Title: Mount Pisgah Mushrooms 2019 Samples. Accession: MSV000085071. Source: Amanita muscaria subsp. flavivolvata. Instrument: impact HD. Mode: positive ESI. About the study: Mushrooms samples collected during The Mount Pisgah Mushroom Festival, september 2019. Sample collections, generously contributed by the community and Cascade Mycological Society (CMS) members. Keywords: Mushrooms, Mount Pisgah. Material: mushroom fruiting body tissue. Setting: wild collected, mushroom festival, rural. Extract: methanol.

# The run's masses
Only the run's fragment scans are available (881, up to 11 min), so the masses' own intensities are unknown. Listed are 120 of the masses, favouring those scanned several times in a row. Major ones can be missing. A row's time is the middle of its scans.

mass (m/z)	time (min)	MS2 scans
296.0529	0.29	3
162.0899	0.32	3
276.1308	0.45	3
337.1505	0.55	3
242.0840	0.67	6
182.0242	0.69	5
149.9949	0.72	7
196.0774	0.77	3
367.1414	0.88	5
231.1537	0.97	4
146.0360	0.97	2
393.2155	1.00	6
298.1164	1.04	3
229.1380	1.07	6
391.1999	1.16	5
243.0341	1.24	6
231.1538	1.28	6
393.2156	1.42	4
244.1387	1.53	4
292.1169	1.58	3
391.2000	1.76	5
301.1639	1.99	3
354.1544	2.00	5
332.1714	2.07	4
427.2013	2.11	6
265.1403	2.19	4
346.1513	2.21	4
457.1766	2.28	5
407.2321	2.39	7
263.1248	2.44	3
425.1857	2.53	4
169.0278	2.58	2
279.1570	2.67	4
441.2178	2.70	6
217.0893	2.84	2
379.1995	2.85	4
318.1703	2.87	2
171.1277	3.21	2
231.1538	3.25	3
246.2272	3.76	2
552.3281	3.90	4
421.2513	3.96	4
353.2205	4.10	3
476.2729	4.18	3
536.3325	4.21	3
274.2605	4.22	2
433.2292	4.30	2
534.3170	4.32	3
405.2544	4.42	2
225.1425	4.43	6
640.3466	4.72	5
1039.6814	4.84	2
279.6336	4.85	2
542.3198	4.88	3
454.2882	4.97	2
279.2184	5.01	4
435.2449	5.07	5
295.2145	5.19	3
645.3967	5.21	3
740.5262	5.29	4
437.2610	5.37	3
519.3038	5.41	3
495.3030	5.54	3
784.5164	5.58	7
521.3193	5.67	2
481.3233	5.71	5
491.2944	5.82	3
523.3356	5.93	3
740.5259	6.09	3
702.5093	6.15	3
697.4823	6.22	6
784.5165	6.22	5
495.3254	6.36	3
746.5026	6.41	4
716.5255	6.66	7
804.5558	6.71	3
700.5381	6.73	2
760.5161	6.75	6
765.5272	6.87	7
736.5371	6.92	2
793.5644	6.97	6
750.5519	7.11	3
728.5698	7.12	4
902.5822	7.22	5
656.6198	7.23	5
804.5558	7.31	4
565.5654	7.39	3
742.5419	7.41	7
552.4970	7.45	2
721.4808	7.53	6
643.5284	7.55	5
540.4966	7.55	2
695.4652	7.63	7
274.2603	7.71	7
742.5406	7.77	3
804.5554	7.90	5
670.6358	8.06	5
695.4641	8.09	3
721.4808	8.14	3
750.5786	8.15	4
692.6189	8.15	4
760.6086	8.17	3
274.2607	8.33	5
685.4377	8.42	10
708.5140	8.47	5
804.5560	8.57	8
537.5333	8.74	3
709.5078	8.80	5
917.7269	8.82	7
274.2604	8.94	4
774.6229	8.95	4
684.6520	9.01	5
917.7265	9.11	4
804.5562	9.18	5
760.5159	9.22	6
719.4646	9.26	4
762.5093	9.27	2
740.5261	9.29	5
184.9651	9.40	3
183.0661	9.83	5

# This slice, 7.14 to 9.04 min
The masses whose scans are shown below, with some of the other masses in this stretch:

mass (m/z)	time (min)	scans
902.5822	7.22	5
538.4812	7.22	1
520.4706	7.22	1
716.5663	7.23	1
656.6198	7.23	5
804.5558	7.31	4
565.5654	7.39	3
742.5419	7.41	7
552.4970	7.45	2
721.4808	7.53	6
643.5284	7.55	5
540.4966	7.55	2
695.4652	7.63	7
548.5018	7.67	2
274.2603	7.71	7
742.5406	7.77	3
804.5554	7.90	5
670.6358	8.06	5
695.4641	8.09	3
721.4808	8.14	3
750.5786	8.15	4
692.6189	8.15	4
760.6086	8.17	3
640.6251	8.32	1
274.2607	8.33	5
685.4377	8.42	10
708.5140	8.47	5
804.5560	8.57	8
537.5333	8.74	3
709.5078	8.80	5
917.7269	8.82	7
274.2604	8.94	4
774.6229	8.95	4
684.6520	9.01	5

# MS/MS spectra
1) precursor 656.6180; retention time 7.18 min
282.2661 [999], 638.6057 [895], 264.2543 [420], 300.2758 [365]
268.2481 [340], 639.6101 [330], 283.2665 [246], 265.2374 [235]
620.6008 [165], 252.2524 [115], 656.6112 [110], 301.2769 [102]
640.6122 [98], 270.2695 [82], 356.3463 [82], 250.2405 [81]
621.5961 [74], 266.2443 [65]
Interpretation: Best ion formula, uncertain: C40H82NO5+. Much of the strong signal is not assigned to this ion.

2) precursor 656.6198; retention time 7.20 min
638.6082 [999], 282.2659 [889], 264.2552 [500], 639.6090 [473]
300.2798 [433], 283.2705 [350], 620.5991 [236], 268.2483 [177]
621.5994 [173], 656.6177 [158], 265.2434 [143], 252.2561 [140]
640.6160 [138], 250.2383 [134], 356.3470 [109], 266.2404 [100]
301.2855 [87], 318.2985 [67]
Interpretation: Probably Cer 40:0;O4, C40H81NO5, as [M+H]+. Much of the strong signal is not assigned to this ion.

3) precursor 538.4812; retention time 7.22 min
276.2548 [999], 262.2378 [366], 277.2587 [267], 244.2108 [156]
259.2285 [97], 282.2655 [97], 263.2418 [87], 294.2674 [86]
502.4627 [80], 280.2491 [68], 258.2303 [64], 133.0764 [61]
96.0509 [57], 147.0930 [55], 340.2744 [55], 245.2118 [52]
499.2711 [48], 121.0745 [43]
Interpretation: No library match. Ranked ion formulas (unconfirmed): C33H64NO4+, score 0.59. The first would be C33H63NO4 as [M+H]+. Assuming C33H64NO4+: assigned product ions: 502.4627 C33H60NO2+, 276.2548 C15H34NO3+, 262.2378 C14H32NO3+.

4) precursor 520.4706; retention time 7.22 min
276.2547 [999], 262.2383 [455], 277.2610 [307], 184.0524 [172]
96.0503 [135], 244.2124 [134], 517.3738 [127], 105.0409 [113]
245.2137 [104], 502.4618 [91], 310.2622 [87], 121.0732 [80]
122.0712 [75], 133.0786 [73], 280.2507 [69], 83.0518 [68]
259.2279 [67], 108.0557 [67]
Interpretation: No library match. No confident formula. Fragments with one fitting formula: 122.0712 C6H8N3+.

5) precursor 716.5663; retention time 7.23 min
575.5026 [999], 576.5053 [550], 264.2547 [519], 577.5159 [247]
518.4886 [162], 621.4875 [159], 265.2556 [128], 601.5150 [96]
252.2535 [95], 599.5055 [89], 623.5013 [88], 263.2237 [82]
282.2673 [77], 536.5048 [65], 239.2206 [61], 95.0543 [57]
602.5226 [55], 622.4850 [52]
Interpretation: Best ion formula, uncertain: C40H78NO9+. This scan alone may not settle the call.

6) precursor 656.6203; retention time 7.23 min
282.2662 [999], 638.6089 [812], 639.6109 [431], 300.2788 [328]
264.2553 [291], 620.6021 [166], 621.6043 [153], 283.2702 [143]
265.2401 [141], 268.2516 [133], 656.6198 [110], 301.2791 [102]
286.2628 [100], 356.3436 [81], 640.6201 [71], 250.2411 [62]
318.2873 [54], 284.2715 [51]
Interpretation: Best ion formula, uncertain: C40H82NO5+.

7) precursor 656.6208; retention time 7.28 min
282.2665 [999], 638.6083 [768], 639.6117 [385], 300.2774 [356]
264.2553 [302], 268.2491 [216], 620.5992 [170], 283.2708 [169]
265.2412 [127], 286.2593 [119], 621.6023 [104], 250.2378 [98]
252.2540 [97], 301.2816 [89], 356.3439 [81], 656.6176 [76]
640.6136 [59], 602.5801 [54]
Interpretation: Best ion formula, uncertain: C40H82NO5+. Much of the strong signal is not assigned to this ion.

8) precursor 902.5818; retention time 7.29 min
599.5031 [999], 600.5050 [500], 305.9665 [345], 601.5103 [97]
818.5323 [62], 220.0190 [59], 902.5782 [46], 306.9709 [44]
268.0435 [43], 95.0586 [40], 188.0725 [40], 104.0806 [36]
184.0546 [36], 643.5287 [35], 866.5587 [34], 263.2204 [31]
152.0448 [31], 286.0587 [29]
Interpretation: Best ion formula, uncertain: C47H85NO13P+. The call may need more than this one scan.
Fragment ions:
- 902.5782 C47H85NO13P+ (precursor)
- 818.5323 C46H77NO9P+
- 599.5031 C39H67O4+
- 268.0435 C4H15NO10P+

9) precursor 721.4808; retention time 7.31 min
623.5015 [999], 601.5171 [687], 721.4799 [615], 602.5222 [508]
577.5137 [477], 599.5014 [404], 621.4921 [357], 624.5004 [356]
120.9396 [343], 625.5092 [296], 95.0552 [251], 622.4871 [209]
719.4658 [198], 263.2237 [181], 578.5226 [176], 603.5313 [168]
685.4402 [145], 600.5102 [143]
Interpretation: Best ion formula, uncertain: C39H71NaO8P+.

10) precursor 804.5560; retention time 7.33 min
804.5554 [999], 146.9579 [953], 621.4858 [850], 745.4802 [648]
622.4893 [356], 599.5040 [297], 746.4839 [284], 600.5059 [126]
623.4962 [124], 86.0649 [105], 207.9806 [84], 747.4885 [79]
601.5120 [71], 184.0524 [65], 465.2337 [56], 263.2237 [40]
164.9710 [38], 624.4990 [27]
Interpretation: Best ion formula, uncertain: C44H80NNaO8P+. This scan alone may not settle the call.
Fragment ions:
- 804.5554 C44H80NNaO8P+ (precursor)
- 745.4802 C41H71NaO8P+

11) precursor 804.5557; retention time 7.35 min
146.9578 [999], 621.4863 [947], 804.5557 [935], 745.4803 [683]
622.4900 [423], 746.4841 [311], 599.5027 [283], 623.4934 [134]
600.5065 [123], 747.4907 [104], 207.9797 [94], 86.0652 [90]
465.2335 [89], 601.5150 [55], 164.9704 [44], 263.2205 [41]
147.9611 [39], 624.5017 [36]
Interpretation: Best ion formula, uncertain: C44H80NNaO8P+. This scan alone may not settle the call.
Fragment ions:
- 804.5557 C44H80NNaO8P+ (precursor)
- 747.4907 C41H73NaO8P+
- 745.4803 C41H71NaO8P+
- 601.5150 C37H70NaO4+
- 263.2205 C14H31O4+
- 164.9704 C5H3NaO3P+

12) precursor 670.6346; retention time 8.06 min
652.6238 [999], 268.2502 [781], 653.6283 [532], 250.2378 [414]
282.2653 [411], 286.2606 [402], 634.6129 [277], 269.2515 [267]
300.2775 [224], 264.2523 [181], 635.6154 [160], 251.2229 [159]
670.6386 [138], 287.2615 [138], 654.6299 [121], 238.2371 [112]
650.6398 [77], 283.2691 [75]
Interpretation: Probably Cer 41:0;O4, C41H83NO5, as [M+H]+. Much of the strong signal is not assigned to this ion.

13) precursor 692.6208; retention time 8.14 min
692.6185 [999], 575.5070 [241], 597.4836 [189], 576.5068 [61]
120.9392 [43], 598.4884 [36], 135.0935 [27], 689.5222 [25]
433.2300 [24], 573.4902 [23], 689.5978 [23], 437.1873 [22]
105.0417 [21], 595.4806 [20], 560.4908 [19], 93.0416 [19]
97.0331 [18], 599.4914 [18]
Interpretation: Best ion formula, uncertain: C41H83NNaO5+. This ion alone may not settle the call.

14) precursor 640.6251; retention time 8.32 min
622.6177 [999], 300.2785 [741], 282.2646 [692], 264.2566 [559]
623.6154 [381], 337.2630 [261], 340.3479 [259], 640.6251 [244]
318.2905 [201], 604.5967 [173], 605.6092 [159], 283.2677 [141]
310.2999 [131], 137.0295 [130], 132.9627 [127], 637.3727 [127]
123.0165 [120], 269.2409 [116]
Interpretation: Ion formula C40H82NO4+; adduct and structure open.

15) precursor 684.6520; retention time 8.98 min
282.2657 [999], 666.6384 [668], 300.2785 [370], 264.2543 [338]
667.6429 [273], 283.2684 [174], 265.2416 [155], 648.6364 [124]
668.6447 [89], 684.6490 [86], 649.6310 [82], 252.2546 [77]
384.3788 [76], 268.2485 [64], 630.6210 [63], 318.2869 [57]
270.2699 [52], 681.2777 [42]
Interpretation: Best ion formula, uncertain: C42H86NO5+.

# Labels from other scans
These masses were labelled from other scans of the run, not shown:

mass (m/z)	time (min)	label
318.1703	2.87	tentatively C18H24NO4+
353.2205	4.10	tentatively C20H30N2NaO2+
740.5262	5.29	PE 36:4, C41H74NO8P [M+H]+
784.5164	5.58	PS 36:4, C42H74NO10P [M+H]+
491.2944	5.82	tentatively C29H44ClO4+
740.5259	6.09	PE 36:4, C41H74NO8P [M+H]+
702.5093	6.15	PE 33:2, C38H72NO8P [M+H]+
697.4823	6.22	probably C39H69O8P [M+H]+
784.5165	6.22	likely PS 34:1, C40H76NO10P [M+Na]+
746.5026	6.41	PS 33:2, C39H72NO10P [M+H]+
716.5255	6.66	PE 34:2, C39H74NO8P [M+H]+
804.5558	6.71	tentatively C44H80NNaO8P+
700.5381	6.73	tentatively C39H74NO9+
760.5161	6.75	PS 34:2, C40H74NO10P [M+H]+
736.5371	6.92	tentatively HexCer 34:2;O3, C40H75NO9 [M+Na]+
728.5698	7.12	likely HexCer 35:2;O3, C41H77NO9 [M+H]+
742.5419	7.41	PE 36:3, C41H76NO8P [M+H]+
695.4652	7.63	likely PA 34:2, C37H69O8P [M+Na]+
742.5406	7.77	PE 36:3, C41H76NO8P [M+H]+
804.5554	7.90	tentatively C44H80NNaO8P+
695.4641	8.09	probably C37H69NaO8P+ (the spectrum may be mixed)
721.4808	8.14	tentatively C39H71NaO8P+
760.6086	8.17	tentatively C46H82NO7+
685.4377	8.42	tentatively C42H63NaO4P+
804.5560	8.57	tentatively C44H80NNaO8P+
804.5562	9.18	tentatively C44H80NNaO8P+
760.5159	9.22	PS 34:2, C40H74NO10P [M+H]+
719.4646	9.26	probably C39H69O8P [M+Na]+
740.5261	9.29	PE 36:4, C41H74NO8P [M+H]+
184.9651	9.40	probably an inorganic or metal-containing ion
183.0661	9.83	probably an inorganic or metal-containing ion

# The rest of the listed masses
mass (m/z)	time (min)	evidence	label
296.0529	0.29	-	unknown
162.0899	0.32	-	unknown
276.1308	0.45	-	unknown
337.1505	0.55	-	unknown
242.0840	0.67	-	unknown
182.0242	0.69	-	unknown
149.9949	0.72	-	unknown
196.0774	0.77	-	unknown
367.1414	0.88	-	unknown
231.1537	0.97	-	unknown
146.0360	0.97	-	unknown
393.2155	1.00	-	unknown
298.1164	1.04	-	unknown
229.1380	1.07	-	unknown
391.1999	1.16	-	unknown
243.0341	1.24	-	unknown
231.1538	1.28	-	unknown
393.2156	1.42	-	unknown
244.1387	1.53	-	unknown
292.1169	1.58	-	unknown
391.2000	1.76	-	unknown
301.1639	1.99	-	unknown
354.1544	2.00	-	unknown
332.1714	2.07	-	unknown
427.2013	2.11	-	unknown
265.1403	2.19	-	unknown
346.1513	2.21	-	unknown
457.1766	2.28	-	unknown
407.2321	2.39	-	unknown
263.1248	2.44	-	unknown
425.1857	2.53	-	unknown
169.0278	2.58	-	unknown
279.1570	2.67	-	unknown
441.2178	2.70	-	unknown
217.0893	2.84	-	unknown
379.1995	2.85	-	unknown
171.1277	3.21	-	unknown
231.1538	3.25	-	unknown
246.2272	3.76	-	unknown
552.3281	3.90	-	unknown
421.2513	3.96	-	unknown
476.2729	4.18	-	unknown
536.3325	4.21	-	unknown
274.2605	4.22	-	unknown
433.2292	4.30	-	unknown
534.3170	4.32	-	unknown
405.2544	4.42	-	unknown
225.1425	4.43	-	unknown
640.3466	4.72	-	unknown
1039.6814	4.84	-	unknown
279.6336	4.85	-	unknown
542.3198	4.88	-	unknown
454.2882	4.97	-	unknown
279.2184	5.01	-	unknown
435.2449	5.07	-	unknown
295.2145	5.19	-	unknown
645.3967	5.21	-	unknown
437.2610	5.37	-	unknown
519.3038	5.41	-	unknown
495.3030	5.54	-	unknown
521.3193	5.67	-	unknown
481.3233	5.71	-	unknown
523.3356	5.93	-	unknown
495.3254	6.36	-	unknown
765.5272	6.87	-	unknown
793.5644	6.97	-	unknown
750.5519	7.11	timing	probably [M+Na]+ of the molecule that gives 728.5698 (likely HexCer 35:2;O3)
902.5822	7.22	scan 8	tentatively C47H85NO13P+
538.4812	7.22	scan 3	unknown
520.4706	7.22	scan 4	unknown
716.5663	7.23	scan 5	tentatively C40H78NO9+
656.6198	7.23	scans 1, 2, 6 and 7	likely Cer 40:0;O4, C40H81NO5 [M+H]+ (the spectrum may be mixed)
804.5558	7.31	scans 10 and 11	tentatively C44H80NNaO8P+
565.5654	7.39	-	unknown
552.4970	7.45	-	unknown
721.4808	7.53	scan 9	tentatively C39H71NaO8P+
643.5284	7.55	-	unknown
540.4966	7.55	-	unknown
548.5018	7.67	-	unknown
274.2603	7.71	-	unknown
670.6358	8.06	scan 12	likely Cer 41:0;O4, C41H83NO5 [M+H]+ (the spectrum may be mixed)
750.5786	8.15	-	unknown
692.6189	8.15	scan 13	tentatively C41H83NNaO5+
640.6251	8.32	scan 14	probably C40H82NO4+
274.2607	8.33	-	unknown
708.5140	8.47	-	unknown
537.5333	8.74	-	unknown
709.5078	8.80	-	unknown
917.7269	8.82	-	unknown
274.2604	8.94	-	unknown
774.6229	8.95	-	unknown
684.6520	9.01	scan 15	tentatively C42H86NO5+
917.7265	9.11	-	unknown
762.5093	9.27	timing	probably [M+Na]+ of the molecule that gives 740.5261 (PE 36:4)

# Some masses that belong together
- At 7.12 min, 2 masses probably come from one molecule, likely HexCer 35:2;O3 (C41H77NO9): 728.5698 [M+H]+ and 750.5519 [M+Na]+.
- At 9.29 min, 2 masses probably come from one molecule, PE 36:4 (C41H74NO8P): 740.5261 [M+H]+ and 762.5093 [M+Na]+.